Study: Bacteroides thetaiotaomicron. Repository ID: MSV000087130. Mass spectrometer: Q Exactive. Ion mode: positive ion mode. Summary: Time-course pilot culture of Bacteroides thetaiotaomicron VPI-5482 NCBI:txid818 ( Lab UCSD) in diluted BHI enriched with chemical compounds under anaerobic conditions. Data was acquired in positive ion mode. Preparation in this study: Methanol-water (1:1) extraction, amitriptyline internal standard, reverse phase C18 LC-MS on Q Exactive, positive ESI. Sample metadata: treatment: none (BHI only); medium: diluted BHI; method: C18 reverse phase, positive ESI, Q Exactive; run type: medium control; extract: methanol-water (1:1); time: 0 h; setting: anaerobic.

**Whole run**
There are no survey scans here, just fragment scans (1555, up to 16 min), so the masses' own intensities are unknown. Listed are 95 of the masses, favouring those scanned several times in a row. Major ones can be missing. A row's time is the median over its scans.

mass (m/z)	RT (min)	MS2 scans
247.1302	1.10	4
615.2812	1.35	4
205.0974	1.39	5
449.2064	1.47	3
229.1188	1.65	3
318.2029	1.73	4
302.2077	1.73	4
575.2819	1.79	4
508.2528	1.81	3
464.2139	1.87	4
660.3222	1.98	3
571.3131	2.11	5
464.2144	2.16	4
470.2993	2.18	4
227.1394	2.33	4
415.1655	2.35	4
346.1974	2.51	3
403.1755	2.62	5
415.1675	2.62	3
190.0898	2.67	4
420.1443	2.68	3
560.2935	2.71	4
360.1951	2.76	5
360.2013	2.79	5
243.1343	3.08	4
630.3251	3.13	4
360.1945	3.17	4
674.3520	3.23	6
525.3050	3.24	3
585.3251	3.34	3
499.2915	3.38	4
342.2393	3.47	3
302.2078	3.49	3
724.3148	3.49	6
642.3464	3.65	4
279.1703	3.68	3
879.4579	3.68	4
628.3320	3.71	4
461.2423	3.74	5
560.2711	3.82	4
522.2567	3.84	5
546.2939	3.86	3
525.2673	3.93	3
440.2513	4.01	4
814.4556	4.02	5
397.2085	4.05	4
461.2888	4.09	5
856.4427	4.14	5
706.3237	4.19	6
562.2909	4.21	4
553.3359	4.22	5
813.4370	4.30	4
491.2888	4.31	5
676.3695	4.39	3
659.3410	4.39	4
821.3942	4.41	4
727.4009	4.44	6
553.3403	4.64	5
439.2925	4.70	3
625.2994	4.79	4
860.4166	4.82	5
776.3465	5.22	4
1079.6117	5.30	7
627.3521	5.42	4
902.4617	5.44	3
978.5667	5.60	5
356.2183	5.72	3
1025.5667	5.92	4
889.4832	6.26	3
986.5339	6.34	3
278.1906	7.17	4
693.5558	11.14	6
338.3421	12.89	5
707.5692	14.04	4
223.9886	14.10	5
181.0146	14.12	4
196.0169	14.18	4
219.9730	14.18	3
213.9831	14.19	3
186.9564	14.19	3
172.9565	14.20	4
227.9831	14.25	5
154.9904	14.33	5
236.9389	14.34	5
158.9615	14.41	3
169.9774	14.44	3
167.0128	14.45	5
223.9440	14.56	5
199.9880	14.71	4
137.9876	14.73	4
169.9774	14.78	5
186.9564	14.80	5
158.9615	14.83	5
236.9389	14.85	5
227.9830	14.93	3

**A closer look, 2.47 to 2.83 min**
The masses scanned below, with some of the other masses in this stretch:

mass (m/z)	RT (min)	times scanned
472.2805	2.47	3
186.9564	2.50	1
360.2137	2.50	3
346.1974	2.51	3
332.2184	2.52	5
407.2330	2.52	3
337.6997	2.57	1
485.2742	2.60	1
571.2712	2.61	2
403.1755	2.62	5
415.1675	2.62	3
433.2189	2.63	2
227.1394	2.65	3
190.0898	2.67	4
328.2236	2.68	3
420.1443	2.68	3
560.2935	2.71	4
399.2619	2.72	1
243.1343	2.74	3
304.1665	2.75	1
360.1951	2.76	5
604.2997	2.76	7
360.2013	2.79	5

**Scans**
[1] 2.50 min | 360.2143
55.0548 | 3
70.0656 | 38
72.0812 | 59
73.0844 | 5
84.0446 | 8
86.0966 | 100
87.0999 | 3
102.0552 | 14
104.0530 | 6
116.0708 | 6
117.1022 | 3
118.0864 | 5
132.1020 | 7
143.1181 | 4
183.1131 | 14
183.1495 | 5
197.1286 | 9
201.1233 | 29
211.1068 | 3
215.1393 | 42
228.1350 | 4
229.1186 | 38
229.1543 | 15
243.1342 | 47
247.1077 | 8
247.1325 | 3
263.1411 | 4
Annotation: Likely formula C16H29N3O6 ([M+H]+, ion C16H30N3O6+).
Peak assignments:
  247.1077 C13H15N2O3+
  243.1342 C11H19N2O4+ loss of C5H11NO2
  229.1543 C11H21N2O3+ loss of C5H9NO3
  229.1186 C10H17N2O4+ loss of C6H13NO2
  228.1350 C10H18N3O3+ loss of C6H12O3
  215.1393 C10H19N2O3+ loss of C6H11NO3
  201.1233 C9H17N2O3+ loss of C7H13NO3
  197.1286 C10H17N2O2+ loss of C6H13NO4
  183.1495 C10H19N2O+ loss of C6H11NO5
  183.1131 C9H15N2O2+ loss of C7H15NO4
  132.1020 C6H14NO2+
  118.0864 C5H12NO2+
  116.0708 C5H10NO2+
  102.0552 C4H8NO2+
  86.0966 C5H12N+
  84.0446 C4H6NO+
  72.0812 C4H10N+
  70.0656 C4H8N+
Chance of each structure for C16H29N3O6 [M+H]+:
  Val-Glu-Ile, CCC(C)C(NC(=O)C(CCC(=O)O)NC(=O)C(N)C(C)C)C(=O)O: 7%
  Glu-Val-Ile, CCC(C)C(NC(=O)C(NC(=O)C(N)CCC(=O)O)C(C)C)C(=O)O: 3%
  other: 90%

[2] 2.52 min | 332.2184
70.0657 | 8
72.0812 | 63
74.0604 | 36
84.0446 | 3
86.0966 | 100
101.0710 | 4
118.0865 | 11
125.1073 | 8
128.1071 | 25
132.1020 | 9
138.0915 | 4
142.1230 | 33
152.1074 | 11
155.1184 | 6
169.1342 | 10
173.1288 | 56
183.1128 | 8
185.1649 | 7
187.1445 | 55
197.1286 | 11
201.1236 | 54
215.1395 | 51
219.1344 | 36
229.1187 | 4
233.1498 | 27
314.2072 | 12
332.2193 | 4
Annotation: Likely formula C15H29N3O5 ([M+H]+, ion C15H30N3O5+). Likely class: Polypeptides.
Peak assignments:
  332.2193 precursor
  314.2072 C15H28N3O4+ loss of H2O
  233.1498 C10H21N2O4+ loss of C5H9NO
  229.1187 C10H17N2O4+ loss of C5H13NO
  219.1344 C9H19N2O4+ loss of C6H11NO
  215.1395 C10H19N2O3+ loss of C5H11NO2
  201.1236 C9H17N2O3+ loss of C6H13NO2
  197.1286 C10H17N2O2+ loss of C5H13NO3
  187.1445 C9H19N2O2+ loss of C6H11NO3
  185.1649 C10H21N2O+ loss of C5H9NO4
  183.1128 C9H15N2O2+ loss of C6H15NO3
  173.1288 C8H17N2O2+ loss of C7H13NO3
  169.1342 C9H17N2O+ loss of C6H13NO4
  155.1184 C8H15N2O+ loss of C7H15NO4
  152.1074 C9H14NO+ loss of C6H16N2O4
  142.1230 C8H16NO+ loss of C7H14N2O4
  138.0915 C8H12NO+ loss of C7H18N2O4
  132.1020 C6H14NO2+
  128.1071 C7H14NO+
  125.1073 C7H13N2+
  118.0865 C5H12NO2+
  86.0966 C5H12N+
  74.0604 C3H8NO+
  72.0812 C4H10N+
  70.0657 C4H8N+
Chance of each structure for C15H29N3O5 [M+H]+:
  Leu-Thr-Val, CC(C)CC(N)C(=O)NC(C(=O)NC(C(=O)O)C(C)C)C(C)O: 7%
  Val-Thr-Leu, CC(C)CC(NC(=O)C(NC(=O)C(N)C(C)C)C(C)O)C(=O)O: 7%
  other: 86%

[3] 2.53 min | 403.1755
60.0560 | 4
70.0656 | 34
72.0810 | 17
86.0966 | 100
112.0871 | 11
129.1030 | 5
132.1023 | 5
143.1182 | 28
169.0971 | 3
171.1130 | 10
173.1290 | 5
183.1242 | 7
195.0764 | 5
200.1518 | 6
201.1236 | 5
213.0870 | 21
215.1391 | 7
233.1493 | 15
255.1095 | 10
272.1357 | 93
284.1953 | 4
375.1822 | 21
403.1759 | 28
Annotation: Best ion formula, uncertain: C15H27N6O5S+.
Peak assignments:
  403.1759 precursor
  375.1822 C14H27N6O4S+ loss of CO
  272.1357 C10H18N5O4+ loss of C5H9NOS
  255.1095 C10H15N4O4+ loss of C5H12N2OS
  233.1493 C10H21N2O4+ loss of C5H6N4OS
  215.1391 C10H19N2O3+ loss of C5H8N4O2S
  213.0870 C9H13N2O4+ loss of C6H14N4OS
  201.1236 C9H17N2O3+
  195.0764 C9H11N2O3+
  183.1242 C8H15N4O+
  173.1290 C8H17N2O2+
  171.1130 C8H15N2O2+
  143.1182 C7H15N2O+
  132.1023 C6H14NO2+
  129.1030 C6H13N2O+
  112.0871 C5H10N3+
  86.0966 C5H12N+
  72.0810 C4H10N+
  70.0656 C4H8N+
Chance of each structure for C15H28N6O6S [M+H-H2O]+:
  Arg-Asp-Met, CSCCC(NC(=O)C(CC(=O)O)NC(=O)C(N)CCCN=C(N)N)C(=O)O: 47%
  other: 53%

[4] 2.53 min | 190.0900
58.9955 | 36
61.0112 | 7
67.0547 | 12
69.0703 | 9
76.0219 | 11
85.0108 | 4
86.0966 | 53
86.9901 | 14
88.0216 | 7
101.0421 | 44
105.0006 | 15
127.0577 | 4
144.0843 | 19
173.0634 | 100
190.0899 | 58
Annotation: [M+H]+ of C8H15NO2S; best candidate, uncertain: 2-(2-methylpropyl)-1,3-thiazolidine-4-carboxylic acid, CC(C)CC1NC(C(=O)O)CS1. Likely class: Carboxylic acids and derivatives.
Peak assignments:
  190.0899 precursor
  173.0634 C8H13O2S+ loss of NH3
  144.0843 C7H14NS+ loss of CH2O2
  127.0577 C7H11S+ loss of CH5NO2
  105.0006 C3H5O2S+ loss of C5H11N
  101.0421 C5H9S+ loss of C3H7NO2
  88.0216 C3H6NS+ loss of C5H10O2
  86.9901 C3H3OS+ loss of C5H13NO
  86.0966 C5H12N+ loss of C3H4O2S
  76.0219 C2H6NS+ loss of C6H10O2
  69.0703 C5H9+ loss of C3H7NO2S
  67.0547 C5H7+ loss of C3H9NO2S
  61.0112 C2H5S+ loss of C6H11NO2
  58.9955 C2H3S+ loss of C6H13NO2
Chance of each structure for C8H15NO2S [M+H]+:
  2-(2-methylpropyl)-1,3-thiazolidine-4-carboxylic acid, CC(C)CC1NC(C(=O)O)CS1: 66%
  2-butan-2-yl-1,3-thiazolidine-4-carboxylic acid, CCC(C)C1NC(C(=O)O)CS1: 5%
  other: 29%

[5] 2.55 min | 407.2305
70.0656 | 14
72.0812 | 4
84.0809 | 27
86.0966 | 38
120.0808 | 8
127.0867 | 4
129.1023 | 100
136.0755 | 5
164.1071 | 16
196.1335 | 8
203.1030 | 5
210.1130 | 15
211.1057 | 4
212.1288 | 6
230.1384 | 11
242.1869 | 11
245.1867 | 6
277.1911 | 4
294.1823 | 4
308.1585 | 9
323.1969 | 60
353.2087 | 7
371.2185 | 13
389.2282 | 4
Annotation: Best ion formula, uncertain: C20H31N4O5+. This spectrum alone may not be enough to confirm it.
Peak assignments:
  353.2087 C18H29N2O5+ loss of C2H2N2
  323.1969 C17H27N2O4+ loss of C3H4N2O
  245.1867 C12H25N2O3+ loss of C8H6N2O2
  242.1869 C12H24N3O2+ loss of C8H7NO3
  230.1384 C11H20NO4+ loss of C9H11N3O
  212.1288 C11H18NO3+ loss of C9H13N3O2
  210.1130 C11H16NO3+ loss of C9H15N3O2
  203.1030 C8H15N2O4+
  196.1335 C11H18NO2+
  164.1071 C10H14NO+
  136.0755 C8H10NO+
  129.1023 C6H13N2O+
  120.0808 C8H10N+
  86.0966 C5H12N+
  84.0809 C5H10N+
  70.0656 C4H8N+
Chance of each structure for C20H30N4O5 [M+H]+:
  Ile-Gln-Phe, CCC(C)C(N)C(=O)NC(CCC(N)=O)C(=O)NC(Cc1ccccc1)C(=O)O: 19%
  Leu-Gln-Phe, CC(C)CC(N)C(=O)NC(CCC(N)=O)C(=O)NC(Cc1ccccc1)C(=O)O: 6%
  other: 75%

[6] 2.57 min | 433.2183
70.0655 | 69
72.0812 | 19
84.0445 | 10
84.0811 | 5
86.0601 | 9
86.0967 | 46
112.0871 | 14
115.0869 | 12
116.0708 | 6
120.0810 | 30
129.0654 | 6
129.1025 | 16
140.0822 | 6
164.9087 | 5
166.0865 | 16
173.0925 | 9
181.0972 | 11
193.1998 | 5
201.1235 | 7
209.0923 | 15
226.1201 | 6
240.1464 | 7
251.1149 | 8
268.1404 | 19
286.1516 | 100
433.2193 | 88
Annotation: Likely formula C20H28N6O5 ([M+H]+, ion C20H29N6O5+).
Peak assignments:
  433.2193 precursor
  286.1516 C11H20N5O4+ loss of C9H9NO
  268.1404 C11H18N5O3+ loss of C9H11NO2
  251.1149 C11H15N4O3+ loss of C9H14N2O2
  240.1464 C10H18N5O2+ loss of C10H11NO3
  209.0923 C10H13N2O3+
  201.1235 C9H17N2O3+
  181.0972 C9H13N2O2+
  173.0925 C7H13N2O3+
  166.0865 C9H12NO2+
  140.0822 C6H10N3O+
  129.1025 C6H13N2O+
  129.0654 C5H9N2O2+
  120.0810 C8H10N+
  116.0708 C5H10NO2+
  115.0869 C5H11N2O+
  112.0871 C5H10N3+
  86.0967 C5H12N+
  86.0601 C4H8NO+
  84.0811 C5H10N+
  84.0445 C4H6NO+
  72.0812 C4H10N+
  70.0655 C4H8N+
Chance of each structure:
  N=C(N)NCCCC(NC(=O)C1CCC(=O)N1)C(=O)NC(Cc1ccccc1)C(=O)O as [M+H]+ (in silico): 16%
  Glu-Arg-Phe, NC(N)=NCCCC(NC(=O)C(N)CCC(=O)O)C(=O)NC(Cc1ccccc1)C(=O)O as [M+H-H2O]+: 5%
  other: 79%

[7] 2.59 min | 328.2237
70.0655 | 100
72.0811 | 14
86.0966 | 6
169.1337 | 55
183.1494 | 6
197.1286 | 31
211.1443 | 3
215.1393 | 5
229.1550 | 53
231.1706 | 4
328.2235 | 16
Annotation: Tentatively Diprotin B, CC(C)CC(NC(=O)C1CCCN1C(=O)C(N)C(C)C)C(=O)O or a related isomer (C16H29N3O4, [M+H]+). Likely class: Carboxylic acids and derivatives.
Peak assignments:
  328.2235 precursor
  231.1706 C11H23N2O3+ loss of C5H7NO
  229.1550 C11H21N2O3+ loss of C5H9NO
  215.1393 C10H19N2O3+ loss of C6H11NO
  197.1286 C10H17N2O2+ loss of C6H13NO2
  183.1494 C10H19N2O+ loss of C6H11NO3
  169.1337 C9H17N2O+ loss of C7H13NO3
  86.0966 C5H12N+
  72.0811 C4H10N+
  70.0655 C4H8N+
Chance of each structure for C16H29N3O4 [M+H]+:
  Diprotin B, CC(C)CC(NC(=O)C1CCCN1C(=O)C(N)C(C)C)C(=O)O: 30%
  CCC(C)C(NC(=O)C1CCCN1C(=O)C(N)C(C)C)C(=O)O: 11%
  other: 59%

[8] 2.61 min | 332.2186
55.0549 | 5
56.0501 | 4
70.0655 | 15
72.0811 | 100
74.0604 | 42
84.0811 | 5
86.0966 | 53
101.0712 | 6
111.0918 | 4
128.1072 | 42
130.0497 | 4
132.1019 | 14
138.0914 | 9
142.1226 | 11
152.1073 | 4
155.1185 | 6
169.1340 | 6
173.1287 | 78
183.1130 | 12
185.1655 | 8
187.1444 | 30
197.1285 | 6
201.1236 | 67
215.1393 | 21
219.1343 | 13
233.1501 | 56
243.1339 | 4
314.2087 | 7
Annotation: Likely formula C15H29N3O5 ([M+H]+, ion C15H30N3O5+).
Peak assignments:
  314.2087 C15H28N3O4+ loss of H2O
  243.1339 C11H19N2O4+ loss of C4H11NO
  233.1501 C10H21N2O4+ loss of C5H9NO
  219.1343 C9H19N2O4+ loss of C6H11NO
  215.1393 C10H19N2O3+ loss of C5H11NO2
  201.1236 C9H17N2O3+ loss of C6H13NO2
  197.1285 C10H17N2O2+ loss of C5H13NO3
  187.1444 C9H19N2O2+ loss of C6H11NO3
  185.1655 C10H21N2O+ loss of C5H9NO4
  183.1130 C9H15N2O2+ loss of C6H15NO3
  173.1287 C8H17N2O2+ loss of C7H13NO3
  169.1340 C9H17N2O+ loss of C6H13NO4
  155.1185 C8H15N2O+ loss of C7H15NO4
  142.1226 C8H16NO+ loss of C7H14N2O4
  138.0914 C8H12NO+ loss of C7H18N2O4
  132.1019 C6H14NO2+
  128.1072 C7H14NO+
  101.0712 C4H9N2O+
  86.0966 C5H12N+
  84.0811 C5H10N+
  74.0604 C3H8NO+
  72.0811 C4H10N+
  70.0655 C4H8N+
  56.0501 C3H6N+
  55.0549 C4H7+
Chance of each structure for C15H29N3O5 [M+H]+:
  Thr-Val-Leu, CC(C)CC(NC(=O)C(NC(=O)C(N)C(C)O)C(C)C)C(=O)O: 20%
  Thr-Val-Ile, CCC(C)C(NC(=O)C(NC(=O)C(N)C(C)O)C(C)C)C(=O)O: 14%
  other: 66%

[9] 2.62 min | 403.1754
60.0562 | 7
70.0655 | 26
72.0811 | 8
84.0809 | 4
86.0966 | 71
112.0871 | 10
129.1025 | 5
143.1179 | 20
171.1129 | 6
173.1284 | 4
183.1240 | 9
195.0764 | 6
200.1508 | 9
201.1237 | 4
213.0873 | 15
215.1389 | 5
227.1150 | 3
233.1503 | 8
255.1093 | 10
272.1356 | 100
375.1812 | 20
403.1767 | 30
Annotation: Best ion formula, uncertain: C15H27N6O5S+.
Peak assignments:
  403.1767 precursor
  375.1812 C14H27N6O4S+ loss of CO
  272.1356 C10H18N5O4+ loss of C5H9NOS
  255.1093 C10H15N4O4+ loss of C5H12N2OS
  215.1389 C10H19N2O3+ loss of C5H8N4O2S
  213.0873 C9H13N2O4+ loss of C6H14N4OS
  201.1237 C9H17N2O3+
  200.1508 C8H18N5O+
  195.0764 C9H11N2O3+
  183.1240 C8H15N4O+
  171.1129 C8H15N2O2+
  143.1179 C7H15N2O+
  129.1025 C6H13N2O+
  112.0871 C5H10N3+
  86.0966 C5H12N+
  72.0811 C4H10N+
  70.0655 C4H8N+
Chance of each structure for C15H28N6O6S [M+H-H2O]+:
  Arg-Asp-Met, CSCCC(NC(=O)C(CC(=O)O)NC(=O)C(N)CCCN=C(N)N)C(=O)O: 47%
  other: 53%

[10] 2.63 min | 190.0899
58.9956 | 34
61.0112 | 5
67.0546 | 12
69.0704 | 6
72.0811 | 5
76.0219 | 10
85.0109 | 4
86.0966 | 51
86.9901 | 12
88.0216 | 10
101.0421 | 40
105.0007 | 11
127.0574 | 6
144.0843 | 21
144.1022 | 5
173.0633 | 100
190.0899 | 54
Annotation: [M+H]+ of C8H15NO2S; best candidate, uncertain: 2-(2-methylpropyl)-1,3-thiazolidine-4-carboxylic acid, CC(C)CC1NC(C(=O)O)CS1. Likely class: Carboxylic acids and derivatives.
Peak assignments:
  190.0899 precursor
  173.0633 C8H13O2S+ loss of NH3
  144.1022 C7H14NO2+ loss of CH2S
  144.0843 C7H14NS+ loss of CH2O2
  127.0574 C7H11S+ loss of CH5NO2
  105.0007 C3H5O2S+ loss of C5H11N
  101.0421 C5H9S+ loss of C3H7NO2
  88.0216 C3H6NS+ loss of C5H10O2
  86.9901 C3H3OS+ loss of C5H13NO
  86.0966 C5H12N+ loss of C3H4O2S
  76.0219 C2H6NS+ loss of C6H10O2
  72.0811 C4H10N+ loss of C4H6O2S
  69.0704 C5H9+ loss of C3H7NO2S
  67.0546 C5H7+ loss of C3H9NO2S
  61.0112 C2H5S+ loss of C6H11NO2
  58.9956 C2H3S+ loss of C6H13NO2
Chance of each structure for C8H15NO2S [M+H]+:
  2-(2-methylpropyl)-1,3-thiazolidine-4-carboxylic acid, CC(C)CC1NC(C(=O)O)CS1: 66%
  2-butan-2-yl-1,3-thiazolidine-4-carboxylic acid, CCC(C)C1NC(C(=O)O)CS1: 5%
  other: 29%

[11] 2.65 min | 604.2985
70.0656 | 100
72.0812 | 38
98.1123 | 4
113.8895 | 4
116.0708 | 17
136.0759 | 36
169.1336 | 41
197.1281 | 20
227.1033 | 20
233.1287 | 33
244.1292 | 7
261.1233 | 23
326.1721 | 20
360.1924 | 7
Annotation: [M+H]+ of C29H41N5O9; probably beta-casochemotide-1, CC(C)C(NC(=O)C1CCCN1C(=O)C(N)Cc1ccc(O)cc1)C(=O)NC(CCC(=O)O)C(=O)N1CCCC1C(=O)O or a near isomer. Likely class: Polypeptides.
Peak assignments:
  360.1924 C19H26N3O4+
  326.1721 C15H24N3O5+
  261.1233 C14H17N2O3+
  244.1292 C10H18N3O4+
  233.1287 C13H17N2O2+
  227.1033 C10H15N2O4+
  197.1281 C10H17N2O2+
  169.1336 C9H17N2O+
  136.0759 C8H10NO+
  116.0708 C5H10NO2+
  72.0812 C4H10N+
  70.0656 C4H8N+

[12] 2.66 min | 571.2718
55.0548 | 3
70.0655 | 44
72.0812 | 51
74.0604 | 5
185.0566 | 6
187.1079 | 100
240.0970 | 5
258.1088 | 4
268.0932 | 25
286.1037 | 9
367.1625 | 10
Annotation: Best ion formula, uncertain: C24H39N6O10+.
Peak assignments:
  367.1625 C16H23N4O6+
  286.1037 C11H16N3O6+
  268.0932 C11H14N3O5+
  258.1088 C10H16N3O5+
  187.1079 C8H15N2O3+
  74.0604 C3H8NO+
  72.0812 C4H10N+
  70.0655 C4H8N+

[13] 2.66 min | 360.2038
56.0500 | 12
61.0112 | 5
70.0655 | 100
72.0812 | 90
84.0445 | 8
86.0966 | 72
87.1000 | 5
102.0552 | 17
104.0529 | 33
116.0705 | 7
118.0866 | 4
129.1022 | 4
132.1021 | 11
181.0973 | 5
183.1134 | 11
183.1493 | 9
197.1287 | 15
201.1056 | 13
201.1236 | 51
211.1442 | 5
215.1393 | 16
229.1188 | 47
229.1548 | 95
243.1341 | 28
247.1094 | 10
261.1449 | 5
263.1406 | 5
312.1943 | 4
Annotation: Fragments with one fitting formula: 132.1021 C6H14NO2+, 116.0705 C5H10NO2+, 102.0552 C4H8NO2+, 86.0966 C5H12N+, 84.0445 C4H6NO+, 72.0812 C4H10N+, 70.0655 C4H8N+, 56.0500 C3H6N+. No formula scored well. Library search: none.

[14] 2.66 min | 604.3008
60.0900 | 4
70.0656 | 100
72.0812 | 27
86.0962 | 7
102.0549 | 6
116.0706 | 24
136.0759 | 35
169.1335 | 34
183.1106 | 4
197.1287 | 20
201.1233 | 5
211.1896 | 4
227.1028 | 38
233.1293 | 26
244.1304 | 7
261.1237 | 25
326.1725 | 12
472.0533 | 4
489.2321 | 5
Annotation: [M+H]+ of C29H41N5O9; probably beta-casochemotide-1, CC(C)C(NC(=O)C1CCCN1C(=O)C(N)Cc1ccc(O)cc1)C(=O)NC(CCC(=O)O)C(=O)N1CCCC1C(=O)O or a near isomer. Likely class: Polypeptides.
Peak assignments:
  261.1237 C14H17N2O3+
  244.1304 C10H18N3O4+
  233.1293 C13H17N2O2+
  227.1028 C10H15N2O4+
  201.1233 C9H17N2O3+
  197.1287 C10H17N2O2+
  169.1335 C9H17N2O+
  136.0759 C8H10NO+
  116.0706 C5H10NO2+
  102.0549 C4H8NO2+
  86.0962 C5H12N+
  72.0812 C4H10N+
  70.0656 C4H8N+

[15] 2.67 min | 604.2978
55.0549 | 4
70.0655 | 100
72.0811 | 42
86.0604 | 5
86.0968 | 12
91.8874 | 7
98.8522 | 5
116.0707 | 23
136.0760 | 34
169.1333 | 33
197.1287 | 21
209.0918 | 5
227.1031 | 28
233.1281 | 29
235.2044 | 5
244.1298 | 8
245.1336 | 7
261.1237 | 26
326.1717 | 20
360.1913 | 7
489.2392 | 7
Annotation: [M+H]+ of C29H41N5O9; probably beta-casochemotide-1, CC(C)C(NC(=O)C1CCCN1C(=O)C(N)Cc1ccc(O)cc1)C(=O)NC(CCC(=O)O)C(=O)N1CCCC1C(=O)O or a near isomer. Likely class: Polypeptides.
Peak assignments:
  360.1913 C19H26N3O4+
  326.1717 C15H24N3O5+
  261.1237 C14H17N2O3+
  245.1336 C19H17+
  244.1298 C10H18N3O4+
  233.1281 C13H17N2O2+
  227.1031 C10H15N2O4+
  209.0918 C10H13N2O3+
  197.1287 C10H17N2O2+
  169.1333 C9H17N2O+
  136.0760 C8H10NO+
  116.0707 C5H10NO2+
  86.0968 C5H12N+
  86.0604 C4H8NO+
  72.0811 C4H10N+
  70.0655 C4H8N+
  55.0549 C4H7+

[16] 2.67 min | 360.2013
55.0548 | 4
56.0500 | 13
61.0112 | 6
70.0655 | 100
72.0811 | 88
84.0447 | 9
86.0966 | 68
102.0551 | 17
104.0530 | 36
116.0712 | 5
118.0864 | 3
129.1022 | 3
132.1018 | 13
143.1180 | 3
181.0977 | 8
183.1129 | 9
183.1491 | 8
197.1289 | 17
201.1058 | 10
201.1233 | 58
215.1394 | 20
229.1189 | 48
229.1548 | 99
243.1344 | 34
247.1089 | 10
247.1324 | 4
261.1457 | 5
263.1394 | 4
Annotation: Fragments with one fitting formula: 132.1018 C6H14NO2+, 102.0551 C4H8NO2+, 86.0966 C5H12N+, 84.0447 C4H6NO+, 72.0811 C4H10N+, 70.0655 C4H8N+, 56.0500 C3H6N+. No formula scored well. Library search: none.

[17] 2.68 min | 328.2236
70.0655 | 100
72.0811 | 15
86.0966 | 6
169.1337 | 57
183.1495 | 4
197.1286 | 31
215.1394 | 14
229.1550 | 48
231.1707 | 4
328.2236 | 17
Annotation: Tentatively Diprotin B, CC(C)CC(NC(=O)C1CCCN1C(=O)C(N)C(C)C)C(=O)O or a related isomer (C16H29N3O4, [M+H]+). Likely class: Carboxylic acids and derivatives.
Peak assignments:
  328.2236 precursor
  231.1707 C11H23N2O3+ loss of C5H7NO
  229.1550 C11H21N2O3+ loss of C5H9NO
  215.1394 C10H19N2O3+ loss of C6H11NO
  197.1286 C10H17N2O2+ loss of C6H13NO2
  169.1337 C9H17N2O+ loss of C7H13NO3
  86.0966 C5H12N+
  72.0811 C4H10N+
  70.0655 C4H8N+
Chance of each structure for C16H29N3O4 [M+H]+:
  Diprotin B, CC(C)CC(NC(=O)C1CCCN1C(=O)C(N)C(C)C)C(=O)O: 30%
  CCC(C)C(NC(=O)C1CCCN1C(=O)C(N)C(C)C)C(=O)O: 11%
  other: 59%

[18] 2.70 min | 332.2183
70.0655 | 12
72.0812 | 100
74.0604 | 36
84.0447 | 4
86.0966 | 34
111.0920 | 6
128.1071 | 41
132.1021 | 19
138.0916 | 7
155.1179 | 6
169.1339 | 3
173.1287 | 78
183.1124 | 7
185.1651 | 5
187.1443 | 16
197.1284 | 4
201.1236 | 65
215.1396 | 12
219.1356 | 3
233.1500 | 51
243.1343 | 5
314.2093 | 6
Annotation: Likely formula C15H29N3O5 ([M+H]+, ion C15H30N3O5+).
Peak assignments:
  243.1343 C11H19N2O4+ loss of C4H11NO
  233.1500 C10H21N2O4+ loss of C5H9NO
  215.1396 C10H19N2O3+ loss of C5H11NO2
  201.1236 C9H17N2O3+ loss of C6H13NO2
  197.1284 C10H17N2O2+ loss of C5H13NO3
  187.1443 C9H19N2O2+ loss of C6H11NO3
  185.1651 C10H21N2O+ loss of C5H9NO4
  183.1124 C9H15N2O2+ loss of C6H15NO3
  173.1287 C8H17N2O2+ loss of C7H13NO3
  155.1179 C8H15N2O+ loss of C7H15NO4
  138.0916 C8H12NO+ loss of C7H18N2O4
  132.1021 C6H14NO2+
  128.1071 C7H14NO+
  111.0920 C6H11N2+
  86.0966 C5H12N+
  84.0447 C4H6NO+
  74.0604 C3H8NO+
  72.0812 C4H10N+
  70.0655 C4H8N+
Chance of each structure for C15H29N3O5 [M+H]+:
  Thr-Val-Leu, CC(C)CC(NC(=O)C(NC(=O)C(N)C(C)O)C(C)C)C(=O)O: 20%
  Thr-Val-Ile, CCC(C)C(NC(=O)C(NC(=O)C(N)C(C)O)C(C)C)C(=O)O: 14%
  other: 66%

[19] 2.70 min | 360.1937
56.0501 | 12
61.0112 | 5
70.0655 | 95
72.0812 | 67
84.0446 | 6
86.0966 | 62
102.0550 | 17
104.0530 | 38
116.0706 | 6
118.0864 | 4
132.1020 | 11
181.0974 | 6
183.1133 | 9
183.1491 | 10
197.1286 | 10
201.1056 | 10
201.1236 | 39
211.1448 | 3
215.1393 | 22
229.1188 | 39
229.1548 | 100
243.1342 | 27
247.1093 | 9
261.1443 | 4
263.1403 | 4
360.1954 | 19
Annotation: Fragments with one fitting formula: 132.1020 C6H14NO2+, 116.0706 C5H10NO2+, 102.0550 C4H8NO2+, 86.0966 C5H12N+, 84.0446 C4H6NO+, 72.0812 C4H10N+, 70.0655 C4H8N+, 56.0501 C3H6N+. No formula scored well. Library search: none.

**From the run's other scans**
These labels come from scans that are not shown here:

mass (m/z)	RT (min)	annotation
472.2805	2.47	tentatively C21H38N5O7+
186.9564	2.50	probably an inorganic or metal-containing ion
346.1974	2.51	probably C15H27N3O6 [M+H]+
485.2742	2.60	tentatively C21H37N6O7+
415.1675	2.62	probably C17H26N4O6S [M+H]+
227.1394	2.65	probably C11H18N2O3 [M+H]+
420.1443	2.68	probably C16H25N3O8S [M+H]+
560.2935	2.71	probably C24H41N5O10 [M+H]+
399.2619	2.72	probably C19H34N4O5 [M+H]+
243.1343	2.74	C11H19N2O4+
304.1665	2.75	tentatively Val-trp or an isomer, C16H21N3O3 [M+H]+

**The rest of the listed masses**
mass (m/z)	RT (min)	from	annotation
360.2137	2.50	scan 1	probably C16H29N3O6 [M+H]+
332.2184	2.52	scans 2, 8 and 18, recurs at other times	probably C15H29N3O5 [M+H]+ (perhaps background, or a peak's tail)
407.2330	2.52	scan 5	tentatively C20H31N4O5+
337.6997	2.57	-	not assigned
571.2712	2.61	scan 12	tentatively C24H39N6O10+
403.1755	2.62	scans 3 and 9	tentatively C15H27N6O5S+
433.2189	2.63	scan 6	probably C20H28N6O5 [M+H]+
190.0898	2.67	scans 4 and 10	tentatively 2-(2-methylpropyl)-1,3-thiazolidine-4-carboxylic acid, C8H15NO2S [M+H]+
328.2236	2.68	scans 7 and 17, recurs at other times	tentatively Diprotin B or an isomer, C16H29N3O4 [M+H]+ (perhaps background, or a peak's tail)
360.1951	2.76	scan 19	not assigned
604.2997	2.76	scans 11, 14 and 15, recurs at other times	likely beta-casochemotide-1 or an isomer, C29H41N5O9 [M+H]+ (perhaps background, or a peak's tail)
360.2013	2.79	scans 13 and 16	not assigned